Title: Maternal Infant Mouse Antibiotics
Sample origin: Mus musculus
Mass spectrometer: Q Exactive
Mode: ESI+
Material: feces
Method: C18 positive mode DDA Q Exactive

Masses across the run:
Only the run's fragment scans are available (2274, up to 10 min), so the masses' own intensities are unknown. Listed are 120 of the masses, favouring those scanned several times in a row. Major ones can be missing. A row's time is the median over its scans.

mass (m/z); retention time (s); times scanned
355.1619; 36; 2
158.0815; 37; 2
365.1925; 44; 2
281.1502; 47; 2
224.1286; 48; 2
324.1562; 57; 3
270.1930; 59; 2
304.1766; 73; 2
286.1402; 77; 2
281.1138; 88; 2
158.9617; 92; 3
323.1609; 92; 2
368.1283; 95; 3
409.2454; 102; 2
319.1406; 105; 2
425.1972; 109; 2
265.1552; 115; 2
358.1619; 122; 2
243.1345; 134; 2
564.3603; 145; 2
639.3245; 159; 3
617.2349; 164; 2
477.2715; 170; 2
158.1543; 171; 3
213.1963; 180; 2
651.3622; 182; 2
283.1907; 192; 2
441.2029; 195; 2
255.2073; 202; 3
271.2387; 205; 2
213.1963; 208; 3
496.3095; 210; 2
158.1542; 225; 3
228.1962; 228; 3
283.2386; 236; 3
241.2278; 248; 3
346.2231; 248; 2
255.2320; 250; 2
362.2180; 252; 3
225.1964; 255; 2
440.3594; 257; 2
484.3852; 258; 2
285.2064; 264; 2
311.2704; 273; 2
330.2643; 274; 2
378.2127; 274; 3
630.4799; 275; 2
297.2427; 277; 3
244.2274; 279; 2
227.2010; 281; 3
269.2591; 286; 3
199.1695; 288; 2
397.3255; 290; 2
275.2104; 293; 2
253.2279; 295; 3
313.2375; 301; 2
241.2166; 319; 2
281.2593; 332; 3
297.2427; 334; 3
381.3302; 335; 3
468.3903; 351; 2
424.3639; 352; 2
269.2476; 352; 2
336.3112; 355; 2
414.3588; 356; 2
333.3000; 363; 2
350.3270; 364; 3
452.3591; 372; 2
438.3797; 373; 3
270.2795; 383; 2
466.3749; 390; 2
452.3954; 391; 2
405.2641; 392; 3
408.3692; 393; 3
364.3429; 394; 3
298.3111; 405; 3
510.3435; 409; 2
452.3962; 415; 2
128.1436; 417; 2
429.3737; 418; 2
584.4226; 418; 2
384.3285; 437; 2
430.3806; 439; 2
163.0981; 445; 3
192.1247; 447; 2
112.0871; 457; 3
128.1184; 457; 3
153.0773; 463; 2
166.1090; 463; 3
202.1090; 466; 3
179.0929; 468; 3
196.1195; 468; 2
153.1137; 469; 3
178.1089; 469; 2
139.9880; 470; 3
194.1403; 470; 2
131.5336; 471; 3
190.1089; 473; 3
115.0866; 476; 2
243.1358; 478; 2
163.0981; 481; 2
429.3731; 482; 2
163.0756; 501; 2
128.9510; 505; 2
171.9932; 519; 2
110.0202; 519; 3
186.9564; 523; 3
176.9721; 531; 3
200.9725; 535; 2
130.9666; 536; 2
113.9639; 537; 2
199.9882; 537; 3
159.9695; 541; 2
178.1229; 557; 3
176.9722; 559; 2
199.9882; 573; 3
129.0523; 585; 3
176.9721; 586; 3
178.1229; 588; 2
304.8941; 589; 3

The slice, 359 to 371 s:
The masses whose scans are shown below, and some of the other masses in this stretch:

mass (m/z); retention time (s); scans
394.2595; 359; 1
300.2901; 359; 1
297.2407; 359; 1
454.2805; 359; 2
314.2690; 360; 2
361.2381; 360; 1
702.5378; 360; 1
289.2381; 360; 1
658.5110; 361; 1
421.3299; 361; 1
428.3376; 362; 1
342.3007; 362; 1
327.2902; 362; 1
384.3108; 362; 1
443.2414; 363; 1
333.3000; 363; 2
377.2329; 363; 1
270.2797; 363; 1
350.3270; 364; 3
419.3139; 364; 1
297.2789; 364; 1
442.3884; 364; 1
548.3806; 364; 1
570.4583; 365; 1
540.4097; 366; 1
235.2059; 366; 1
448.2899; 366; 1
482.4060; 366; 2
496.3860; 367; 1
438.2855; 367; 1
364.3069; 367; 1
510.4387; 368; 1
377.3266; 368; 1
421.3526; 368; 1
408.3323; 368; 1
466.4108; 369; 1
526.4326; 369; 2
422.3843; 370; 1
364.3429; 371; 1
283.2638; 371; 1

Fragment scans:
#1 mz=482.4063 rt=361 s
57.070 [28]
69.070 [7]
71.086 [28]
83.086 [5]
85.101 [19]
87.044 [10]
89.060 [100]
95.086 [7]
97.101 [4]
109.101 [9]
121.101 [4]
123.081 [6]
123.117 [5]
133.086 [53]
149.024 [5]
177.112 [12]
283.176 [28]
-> Ion C25H56NO7+, likely [M+NH4]+ of C25H52O7; structure open. Likely class: Organooxygen compounds.
Assigned peaks: 283.176 = C12H27O7+; 123.117 = C9H15+; 123.081 = C8H11O+; 121.101 = C9H13+; 109.101 = C8H13+; 97.101 = C7H13+; 95.086 = C7H11+; 87.044 = C4H7O2+; 85.101 = C6H13+; 83.086 = C6H11+; 71.086 = C5H11+; 69.070 = C5H9+; 57.070 = C4H9+
Ranked candidates for C25H52O7 [M+NH4]+: CCCCCCCCCCCCCOCCOCCOCCOCCOCCOCCO (0.21); CCCCCCCCCCCC(C)OCCOCCOCCOCCOCCOCCO (in silico) (0.12); CC(C)CCCCCCCCCCOCCOCCOCCOCCOCCOCCO (0.03); none of these (0.64)

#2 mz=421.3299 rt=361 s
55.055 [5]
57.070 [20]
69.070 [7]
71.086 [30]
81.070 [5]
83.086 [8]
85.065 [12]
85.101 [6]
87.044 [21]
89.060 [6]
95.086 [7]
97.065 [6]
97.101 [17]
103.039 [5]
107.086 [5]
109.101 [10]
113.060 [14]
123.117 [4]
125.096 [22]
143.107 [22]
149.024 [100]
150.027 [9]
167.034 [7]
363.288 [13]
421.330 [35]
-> Ranked ion formulas (unconfirmed): C24H46NaO4+, score 0.10. Small ions: 143.107 C8H15O2+, 125.096 C8H13O+, 113.060 C6H9O2+, 109.101 C8H13+, 97.101 C7H13+, 97.065 C6H9O+, 95.086 C7H11+, 89.060 C4H9O2+, 87.044 C4H7O2+, 85.101 C6H13+, 85.065 C5H9O+, 83.086 C6H11+, 81.070 C6H9+, 71.086 C5H11+, 69.070 C5H9+, 57.070 C4H9+.

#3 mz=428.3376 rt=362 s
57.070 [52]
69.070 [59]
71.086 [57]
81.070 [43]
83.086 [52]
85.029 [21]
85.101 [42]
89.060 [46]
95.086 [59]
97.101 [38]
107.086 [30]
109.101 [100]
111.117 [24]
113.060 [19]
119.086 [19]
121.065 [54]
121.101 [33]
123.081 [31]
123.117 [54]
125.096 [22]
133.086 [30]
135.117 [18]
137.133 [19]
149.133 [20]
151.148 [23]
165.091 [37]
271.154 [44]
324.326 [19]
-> The ion is C24H46NO5+.
Assigned peaks: 324.326 = C21H42NO+; 271.154 = C14H23O5+; 165.091 = C10H13O2+; 151.148 = C11H19+; 149.133 = C11H17+; 137.133 = C10H17+; 135.117 = C10H15+; 125.096 = C8H13O+; 123.117 = C9H15+; 123.081 = C8H11O+; 121.101 = C9H13+; 121.065 = C8H9O+; 119.086 = C9H11+; 113.060 = C6H9O2+; 111.117 = C8H15+; 109.101 = C8H13+; 107.086 = C8H11+; 97.101 = C7H13+; 95.086 = C7H11+; 85.101 = C6H13+; 85.029 = C4H5O2+; 83.086 = C6H11+; 81.070 = C6H9+; 71.086 = C5H11+; 69.070 = C5H9+; 57.070 = C4H9+

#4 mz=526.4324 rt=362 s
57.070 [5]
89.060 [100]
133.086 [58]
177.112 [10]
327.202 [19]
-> Ion C27H60NO8+, likely [M+NH4]+ of C27H56O8; structure open. Likely class: Organooxygen compounds.
Assigned peaks: 327.202 = C14H31O8+; 57.070 = C4H9+
Ranked candidates for C27H56O8 [M+NH4]+: CCCCCCCCCCCCCOCCOCCOCCOCCOCCOCCOCCO (0.19); CCCCCCCCCCCC(C)OCCOCCOCCOCCOCCOCCOCCO (in silico) (0.10); none of these (0.71)

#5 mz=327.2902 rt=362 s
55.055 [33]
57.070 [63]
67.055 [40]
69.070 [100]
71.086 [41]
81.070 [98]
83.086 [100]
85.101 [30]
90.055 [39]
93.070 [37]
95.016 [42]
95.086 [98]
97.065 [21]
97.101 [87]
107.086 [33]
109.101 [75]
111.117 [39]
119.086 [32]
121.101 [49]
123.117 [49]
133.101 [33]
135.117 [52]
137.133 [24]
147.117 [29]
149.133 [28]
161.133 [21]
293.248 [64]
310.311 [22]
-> The ion is C20H39O3+.
Assigned peaks: 293.248 = C19H33O2+; 161.133 = C12H17+; 149.133 = C11H17+; 147.117 = C11H15+; 137.133 = C10H17+; 135.117 = C10H15+; 133.101 = C10H13+; 123.117 = C9H15+; 121.101 = C9H13+; 119.086 = C9H11+; 111.117 = C8H15+; 109.101 = C8H13+; 107.086 = C8H11+; 97.101 = C7H13+; 97.065 = C6H9O+; 95.086 = C7H11+; 93.070 = C7H9+; 85.101 = C6H13+; 83.086 = C6H11+; 81.070 = C6H9+; 71.086 = C5H11+; 69.070 = C5H9+; 67.055 = C5H7+; 57.070 = C4H9+; 55.055 = C4H7+

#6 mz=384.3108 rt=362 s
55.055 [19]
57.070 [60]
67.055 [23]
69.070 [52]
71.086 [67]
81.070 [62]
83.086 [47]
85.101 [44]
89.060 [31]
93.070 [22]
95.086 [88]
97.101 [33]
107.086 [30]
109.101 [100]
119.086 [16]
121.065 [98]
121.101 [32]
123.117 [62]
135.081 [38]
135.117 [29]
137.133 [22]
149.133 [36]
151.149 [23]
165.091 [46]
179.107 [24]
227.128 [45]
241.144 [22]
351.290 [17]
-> Ion C22H42NO4+, likely [M+NH4]+ of C22H38O4; structure open.
Assigned peaks: 241.144 = C13H21O4+; 227.128 = C12H19O4+; 179.107 = C11H15O2+; 165.091 = C10H13O2+; 151.149 = C11H19+; 149.133 = C11H17+; 137.133 = C10H17+; 135.117 = C10H15+; 135.081 = C9H11O+; 123.117 = C9H15+; 121.101 = C9H13+; 121.065 = C8H9O+; 119.086 = C9H11+; 109.101 = C8H13+; 107.086 = C8H11+; 97.101 = C7H13+; 95.086 = C7H11+; 93.070 = C7H9+; 85.101 = C6H13+; 83.086 = C6H11+; 81.070 = C6H9+; 71.086 = C5H11+; 69.070 = C5H9+; 67.055 = C5H7+; 57.070 = C4H9+; 55.055 = C4H7+

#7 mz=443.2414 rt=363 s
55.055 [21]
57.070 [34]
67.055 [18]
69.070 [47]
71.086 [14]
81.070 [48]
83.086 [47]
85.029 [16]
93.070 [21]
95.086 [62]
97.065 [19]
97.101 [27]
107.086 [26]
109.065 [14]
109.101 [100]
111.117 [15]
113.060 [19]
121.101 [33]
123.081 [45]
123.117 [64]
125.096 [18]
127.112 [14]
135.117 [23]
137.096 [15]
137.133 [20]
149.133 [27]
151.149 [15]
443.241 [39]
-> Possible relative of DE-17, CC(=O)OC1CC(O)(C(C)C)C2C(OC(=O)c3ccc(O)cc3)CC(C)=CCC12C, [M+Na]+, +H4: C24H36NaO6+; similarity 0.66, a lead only. Ranked ion formulas (unconfirmed): C19H40O9P+, score 0.82; C24H36NaO6+, score 0.11. If right, neutral C19H39O9P, [M+H]+. Assuming C19H40O9P+: fragment formulas: 151.149 C11H19+, 149.133 C11H17+, 137.133 C10H17+, 137.096 C9H13O+, 135.117 C10H15+, 127.112 C8H15O+, 125.096 C8H13O+, 123.117 C9H15+, 123.081 C8H11O+, 121.101 C9H13+, 113.060 C6H9O2+, 111.117 C8H15+, 109.101 C8H13+, 109.065 C7H9O+, 107.086 C8H11+, 97.101 C7H13+, 97.065 C6H9O+, 95.086 C7H11+, 93.070 C7H9+, 85.029 C4H5O2+, 83.086 C6H11+, 81.070 C6H9+, 71.086 C5H11+, 69.070 C5H9+, 67.055 C5H7+, 57.070 C4H9+, 55.055 C4H7+.

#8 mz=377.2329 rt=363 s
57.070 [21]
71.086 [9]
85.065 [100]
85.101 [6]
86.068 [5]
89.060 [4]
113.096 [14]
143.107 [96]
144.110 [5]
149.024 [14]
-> Ion C22H33O5+, likely [M+H]+ of C22H32O5; structure open.
Assigned peaks: 149.024 = C8H5O3+; 143.107 = C8H15O2+; 113.096 = C7H13O+; 85.101 = C6H13+; 85.065 = C5H9O+; 71.086 = C5H11+; 57.070 = C4H9+

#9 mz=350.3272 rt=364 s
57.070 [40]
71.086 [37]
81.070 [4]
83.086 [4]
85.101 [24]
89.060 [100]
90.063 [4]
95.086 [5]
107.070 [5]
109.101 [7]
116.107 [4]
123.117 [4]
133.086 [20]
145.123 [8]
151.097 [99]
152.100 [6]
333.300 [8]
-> Tentatively 2-[2-(2-tridecoxyethoxy)ethoxy]ethanol, CCCCCCCCCCCCCOCCOCCOCCO or a related isomer (C19H40O4, [M+NH4]+). Likely class: Organooxygen compounds.
Assigned peaks: 333.300 = C19H41O4+ loss of NH3; 151.097 = C6H15O4+; 145.123 = C8H17O2+; 123.117 = C9H15+; 109.101 = C8H13+; 107.070 = C4H11O3+; 95.086 = C7H11+; 85.101 = C6H13+; 83.086 = C6H11+; 81.070 = C6H9+; 71.086 = C5H11+; 57.070 = C4H9+

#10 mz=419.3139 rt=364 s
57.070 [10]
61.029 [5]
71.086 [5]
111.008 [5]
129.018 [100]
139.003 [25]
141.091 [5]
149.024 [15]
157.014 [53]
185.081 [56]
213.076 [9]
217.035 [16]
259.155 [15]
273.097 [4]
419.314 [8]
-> Tentative composition C24H44NaO4+. The call may need more than this one scan.
Assigned peaks: 419.314 = precursor; 185.081 = C9H13O4+; 141.091 = C8H13O2+; 129.018 = C5H5O4+; 111.008 = C5H3O3+; 71.086 = C5H11+; 61.029 = C2H5O2+; 57.070 = C4H9+

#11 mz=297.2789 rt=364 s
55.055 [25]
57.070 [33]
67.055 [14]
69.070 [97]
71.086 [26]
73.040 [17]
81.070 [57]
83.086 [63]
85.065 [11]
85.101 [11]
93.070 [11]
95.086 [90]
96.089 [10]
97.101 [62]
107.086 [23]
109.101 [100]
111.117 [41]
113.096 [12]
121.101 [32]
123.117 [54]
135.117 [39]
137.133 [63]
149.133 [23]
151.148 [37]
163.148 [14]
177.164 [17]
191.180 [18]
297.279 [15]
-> Tentatively the lipid FA 18:1 methyl ester (C19H36O2, [M+H]+).
Assigned peaks: 297.279 = precursor; 163.148 = C12H19+; 151.148 = C11H19+; 149.133 = C11H17+; 137.133 = C10H17+; 135.117 = C10H15+; 123.117 = C9H15+; 121.101 = C9H13+; 113.096 = C7H13O+; 111.117 = C8H15+; 109.101 = C8H13+; 107.086 = C8H11+; 97.101 = C7H13+; 95.086 = C7H11+; 93.070 = C7H9+; 85.101 = C6H13+; 85.065 = C5H9O+; 83.086 = C6H11+; 81.070 = C6H9+; 71.086 = C5H11+; 69.070 = C5H9+; 67.055 = C5H7+; 57.070 = C4H9+; 55.055 = C4H7+

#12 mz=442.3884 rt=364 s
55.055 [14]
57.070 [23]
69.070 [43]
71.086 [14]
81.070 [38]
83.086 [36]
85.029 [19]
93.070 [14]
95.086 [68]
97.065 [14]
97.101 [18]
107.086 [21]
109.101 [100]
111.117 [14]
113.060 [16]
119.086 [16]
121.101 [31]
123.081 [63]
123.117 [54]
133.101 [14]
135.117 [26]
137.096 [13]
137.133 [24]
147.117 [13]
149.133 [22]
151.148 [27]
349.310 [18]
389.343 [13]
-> Ion C26H52NO4+, likely [M+NH4]+ of C26H48O4; structure open.
Assigned peaks: 389.343 = C26H45O2+ loss of 2 H2O + NH3; 349.310 = C23H41O2+; 151.148 = C11H19+; 149.133 = C11H17+; 147.117 = C11H15+; 137.133 = C10H17+; 137.096 = C9H13O+; 135.117 = C10H15+; 133.101 = C10H13+; 123.117 = C9H15+; 123.081 = C8H11O+; 121.101 = C9H13+; 119.086 = C9H11+; 113.060 = C6H9O2+; 111.117 = C8H15+; 109.101 = C8H13+; 107.086 = C8H11+; 97.101 = C7H13+; 97.065 = C6H9O+; 95.086 = C7H11+; 93.070 = C7H9+; 85.029 = C4H5O2+; 83.086 = C6H11+; 81.070 = C6H9+; 71.086 = C5H11+; 69.070 = C5H9+; 57.070 = C4H9+; 55.055 = C4H7+

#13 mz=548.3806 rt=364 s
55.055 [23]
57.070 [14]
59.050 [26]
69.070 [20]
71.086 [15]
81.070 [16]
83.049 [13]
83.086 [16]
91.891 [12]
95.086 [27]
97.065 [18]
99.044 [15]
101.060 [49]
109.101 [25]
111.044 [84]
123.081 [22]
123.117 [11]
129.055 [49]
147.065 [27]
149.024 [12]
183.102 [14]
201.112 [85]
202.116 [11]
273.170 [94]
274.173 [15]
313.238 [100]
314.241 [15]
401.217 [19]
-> Ion C28H54NO9+, likely [M+NH4]+ of C28H50O9; structure open.
Assigned peaks: 313.238 = C18H33O4+; 273.170 = C14H25O5+; 201.112 = C10H17O4+; 183.102 = C10H15O3+; 149.024 = C8H5O3+; 147.065 = C6H11O4+; 129.055 = C6H9O3+; 123.117 = C9H15+; 123.081 = C8H11O+; 111.044 = C6H7O2+; 109.101 = C8H13+; 101.060 = C5H9O2+; 99.044 = C5H7O2+; 97.065 = C6H9O+; 95.086 = C7H11+; 83.086 = C6H11+; 83.049 = C5H7O+; 81.070 = C6H9+; 71.086 = C5H11+; 69.070 = C5H9+; 59.050 = C3H7O+; 57.070 = C4H9+; 55.055 = C4H7+

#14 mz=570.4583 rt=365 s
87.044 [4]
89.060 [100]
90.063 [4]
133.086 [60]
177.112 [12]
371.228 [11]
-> Ion C29H64NO9+, likely [M+NH4]+ of C29H60O9; structure open. Likely class: Organooxygen compounds.
Assigned peaks: 371.228 = C16H35O9+; 177.112 = C8H17O4+; 133.086 = C6H13O3+; 89.060 = C4H9O2+; 87.044 = C4H7O2+
Ranked candidates for C29H60O9 [M+NH4]+: CCCCCCCCCCCC(C)OCCOCCOCCOCCOCCOCCOCCOCCO (0.26); CCCCCCCCCCCCCOCCOCCOCCOCCOCCOCCOCCOCCO (0.14); CCCCCCCCCCC(CC)OCCOCCOCCOCCOCCOCCOCCOCCO (in silico) (0.04); CCCCCCC(CCCCCC)OCCOCCOCCOCCOCCOCCOCCOCCO (in silico) (0.03); none of these (0.53)

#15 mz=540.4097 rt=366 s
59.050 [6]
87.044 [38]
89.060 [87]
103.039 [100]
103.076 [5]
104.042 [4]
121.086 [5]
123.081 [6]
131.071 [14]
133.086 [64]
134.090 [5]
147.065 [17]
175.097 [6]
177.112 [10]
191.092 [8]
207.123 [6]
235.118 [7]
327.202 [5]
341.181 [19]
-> Ion C27H58NO9+, likely [M+NH4]+ of C27H54O9; structure open. Likely class: Carboxylic acids and derivatives.
Assigned peaks: 341.181 = C14H29O9+; 327.202 = C14H31O8+; 235.118 = C10H19O6+; 207.123 = C9H19O5+; 191.092 = C8H15O5+; 177.112 = C8H17O4+; 175.097 = C8H15O4+; 147.065 = C6H11O4+; 133.086 = C6H13O3+; 131.071 = C6H11O3+; 123.081 = C8H11O+; 121.086 = C5H13O3+; 103.076 = C5H11O2+; 103.039 = C4H7O3+; 89.060 = C4H9O2+; 87.044 = C4H7O2+; 59.050 = C3H7O+
Ranked candidates for C27H54O9 [M+NH4]+: CCCCCCCCCCCCCOCCOCCOCCOCCOCCOCCOCC(=O)O (0.13); none of these (0.87)

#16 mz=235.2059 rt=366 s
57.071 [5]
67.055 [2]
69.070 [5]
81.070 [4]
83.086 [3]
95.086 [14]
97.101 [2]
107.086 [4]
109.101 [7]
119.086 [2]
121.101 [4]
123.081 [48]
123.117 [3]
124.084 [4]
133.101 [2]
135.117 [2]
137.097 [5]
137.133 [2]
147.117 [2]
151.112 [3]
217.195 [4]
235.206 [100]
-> The ion is C16H27O+.
Assigned peaks: 235.206 = precursor; 217.195 = C16H25+ loss of H2O; 151.112 = C10H15O+ loss of C6H12; 147.117 = C11H15+ loss of C5H12O; 137.133 = C10H17+ loss of C6H10O; 137.097 = C9H13O+ loss of C7H14; 135.117 = C10H15+; 133.101 = C10H13+; 123.117 = C9H15+; 123.081 = C8H11O+; 121.101 = C9H13+; 119.086 = C9H11+; 109.101 = C8H13+; 107.086 = C8H11+; 97.101 = C7H13+; 95.086 = C7H11+; 83.086 = C6H11+; 81.070 = C6H9+; 69.070 = C5H9+; 67.055 = C5H7+; 57.071 = C4H9+

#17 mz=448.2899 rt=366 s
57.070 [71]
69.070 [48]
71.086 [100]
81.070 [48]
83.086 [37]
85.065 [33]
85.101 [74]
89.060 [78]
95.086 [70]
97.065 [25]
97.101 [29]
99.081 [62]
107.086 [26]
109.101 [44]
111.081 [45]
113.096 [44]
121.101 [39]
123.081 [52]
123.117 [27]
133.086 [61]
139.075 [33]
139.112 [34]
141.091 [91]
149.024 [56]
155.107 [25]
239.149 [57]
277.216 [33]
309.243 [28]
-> Ranked ion formulas (unconfirmed): C22H42NO8+, score 0.36. Small ions: 155.107 C9H15O2+, 141.091 C8H13O2+, 139.112 C9H15O+, 133.086 C6H13O3+, 123.117 C9H15+, 123.081 C8H11O+, 121.101 C9H13+, 113.096 C7H13O+, 111.081 C7H11O+, 109.101 C8H13+, 107.086 C8H11+, 99.081 C6H11O+, 97.101 C7H13+, 97.065 C6H9O+, 95.086 C7H11+, 89.060 C4H9O2+, 85.101 C6H13+, 85.065 C5H9O+, 83.086 C6H11+, 81.070 C6H9+, 71.086 C5H11+, 69.070 C5H9+, 57.070 C4H9+. Often a marker: 133.086 (polyethylene glycol unit), 89.060 (polyethylene glycol unit); isomers are possible.

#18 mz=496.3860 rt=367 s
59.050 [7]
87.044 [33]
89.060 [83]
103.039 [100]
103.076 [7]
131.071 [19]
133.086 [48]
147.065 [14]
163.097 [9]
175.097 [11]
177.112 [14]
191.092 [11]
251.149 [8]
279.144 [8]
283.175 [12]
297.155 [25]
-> Ion C25H54NO8+, likely [M+NH4]+ of C25H50O8; structure open.
Assigned peaks: 297.155 = C12H25O8+; 283.175 = C12H27O7+; 251.149 = C11H23O6+; 191.092 = C8H15O5+; 177.112 = C8H17O4+; 175.097 = C8H15O4+; 163.097 = C7H15O4+; 147.065 = C6H11O4+; 133.086 = C6H13O3+; 131.071 = C6H11O3+; 103.076 = C5H11O2+; 103.039 = C4H7O3+; 89.060 = C4H9O2+; 87.044 = C4H7O2+; 59.050 = C3H7O+
Ranked candidates for C25H50O8 [M+NH4]+: CCCCCCCCCCCCCOCCOCCOCCOCCOCCOCC(=O)O (0.07); CCCCCCCCCCCCCOC(=O)COCCOCCOCCOCCOCCO (in silico) (0.03); none of these (0.90)

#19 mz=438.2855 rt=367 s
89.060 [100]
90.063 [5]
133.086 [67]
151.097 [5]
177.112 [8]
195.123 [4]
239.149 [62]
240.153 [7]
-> Tentative composition C24H40NO6+.
Assigned peaks: 239.149 = C10H23O6+; 195.123 = C8H19O5+; 151.097 = C6H15O4+

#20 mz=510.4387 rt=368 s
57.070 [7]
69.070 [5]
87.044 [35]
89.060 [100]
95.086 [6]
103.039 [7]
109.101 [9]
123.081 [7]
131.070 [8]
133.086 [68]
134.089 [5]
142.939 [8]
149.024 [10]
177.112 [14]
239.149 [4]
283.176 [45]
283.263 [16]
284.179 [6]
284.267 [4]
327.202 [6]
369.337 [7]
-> Tentative composition C27H60NO7+.
Assigned peaks: 283.176 = C12H27O7+; 239.149 = C10H23O6+; 131.070 = C6H11O3+; 123.081 = C8H11O+; 109.101 = C8H13+; 103.039 = C4H7O3+; 95.086 = C7H11+; 87.044 = C4H7O2+; 69.070 = C5H9+; 57.070 = C4H9+
Ranked candidates for C27H56O7 [M+NH4]+: CCCCCCCCCCCCCCCOCCOCCOCCOCCOCCOCCO (0.50); none of these (0.50)

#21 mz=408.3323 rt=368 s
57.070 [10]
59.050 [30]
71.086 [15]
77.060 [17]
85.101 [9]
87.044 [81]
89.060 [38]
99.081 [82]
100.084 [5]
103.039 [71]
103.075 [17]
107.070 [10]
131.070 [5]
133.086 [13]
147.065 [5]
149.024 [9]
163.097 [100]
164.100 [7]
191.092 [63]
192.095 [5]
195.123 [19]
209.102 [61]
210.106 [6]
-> Ion C21H46NO6+, likely [M+NH4]+ of C21H42O6; structure open.
Assigned peaks: 209.102 = C8H17O6+; 195.123 = C8H19O5+; 191.092 = C8H15O5+; 163.097 = C7H15O4+; 147.065 = C6H11O4+; 131.070 = C6H11O3+; 107.070 = C4H11O3+; 103.075 = C5H11O2+; 103.039 = C4H7O3+; 99.081 = C6H11O+; 87.044 = C4H7O2+; 85.101 = C6H13+; 77.060 = C3H9O2+; 71.086 = C5H11+; 59.050 = C3H7O+; 57.070 = C4H9+

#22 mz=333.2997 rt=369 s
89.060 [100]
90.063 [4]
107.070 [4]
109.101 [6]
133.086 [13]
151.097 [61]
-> Appears at about the same time as scan 9, and the two masses fit one molecule, C19H40O4, as [M+NH4]+ there and [M+H]+ here. Tentatively 2-[2-(2-tridecoxyethoxy)ethoxy]ethanol, CCCCCCCCCCCCCOCCOCCOCCO or a related isomer (C19H40O4, [M+H]+). Likely class: Organooxygen compounds.
Assigned peaks: 151.097 = C6H15O4+; 109.101 = C8H13+; 107.070 = C4H11O3+

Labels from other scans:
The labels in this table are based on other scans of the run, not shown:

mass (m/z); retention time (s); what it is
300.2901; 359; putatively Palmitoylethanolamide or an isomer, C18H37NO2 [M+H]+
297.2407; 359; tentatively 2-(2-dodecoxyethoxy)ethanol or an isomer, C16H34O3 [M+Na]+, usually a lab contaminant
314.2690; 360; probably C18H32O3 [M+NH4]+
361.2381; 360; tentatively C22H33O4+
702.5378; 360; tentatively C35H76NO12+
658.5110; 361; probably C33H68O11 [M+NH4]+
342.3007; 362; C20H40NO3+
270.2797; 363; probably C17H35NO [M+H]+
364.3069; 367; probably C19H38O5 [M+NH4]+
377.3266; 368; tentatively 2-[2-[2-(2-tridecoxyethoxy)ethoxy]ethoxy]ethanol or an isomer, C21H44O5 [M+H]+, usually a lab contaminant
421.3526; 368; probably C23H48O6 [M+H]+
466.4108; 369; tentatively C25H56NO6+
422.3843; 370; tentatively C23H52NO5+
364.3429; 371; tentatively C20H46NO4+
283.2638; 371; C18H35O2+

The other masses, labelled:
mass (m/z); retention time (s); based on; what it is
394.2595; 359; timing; probably [M+NH4]+ of the molecule that gives 377.2329 (C22H32O5)
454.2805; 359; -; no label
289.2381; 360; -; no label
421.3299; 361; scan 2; no label
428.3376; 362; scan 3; C24H46NO5+
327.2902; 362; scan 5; C20H39O3+
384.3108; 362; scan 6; probably C22H38O4 [M+NH4]+
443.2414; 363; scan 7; no label
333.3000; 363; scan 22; tentatively 2-[2-(2-tridecoxyethoxy)ethoxy]ethanol or an isomer, C19H40O4 [M+H]+, usually a lab contaminant
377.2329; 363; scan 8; probably C22H32O5 [M+H]+
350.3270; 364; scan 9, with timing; probably [M+NH4]+ of the molecule that gives 333.3000 (tentatively 2-[2-(2-tridecoxyethoxy)ethoxy]ethanol or an isomer), usually a lab contaminant
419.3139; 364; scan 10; tentatively C24H44NaO4+
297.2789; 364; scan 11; tentatively FA 18:1 methyl ester, C19H36O2 [M+H]+
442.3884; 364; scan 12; probably C26H48O4 [M+NH4]+
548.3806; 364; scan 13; probably C28H50O9 [M+NH4]+
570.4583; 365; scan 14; probably C29H60O9 [M+NH4]+
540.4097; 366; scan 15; probably C27H54O9 [M+NH4]+
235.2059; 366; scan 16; C16H27O+
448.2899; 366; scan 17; no label
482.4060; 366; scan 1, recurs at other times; probably C25H52O7 [M+NH4]+ (perhaps background, or a peak's tail)
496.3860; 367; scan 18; probably C25H50O8 [M+NH4]+
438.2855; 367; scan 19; tentatively C24H40NO6+
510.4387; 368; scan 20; tentatively C27H60NO7+
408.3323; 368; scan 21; probably C21H42O6 [M+NH4]+
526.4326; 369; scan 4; probably C27H56O8 [M+NH4]+

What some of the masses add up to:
- At 363 s, 2 masses probably come from one molecule, tentatively 2-[2-(2-tridecoxyethoxy)ethoxy]ethanol or an isomer (C19H40O4), usually a lab contaminant: 333.3000 [M+H]+ and 350.3270 [M+NH4]+.
- At 363 s, 2 masses probably come from one molecule, C22H32O5: 377.2329 [M+H]+ and 394.2595 [M+NH4]+.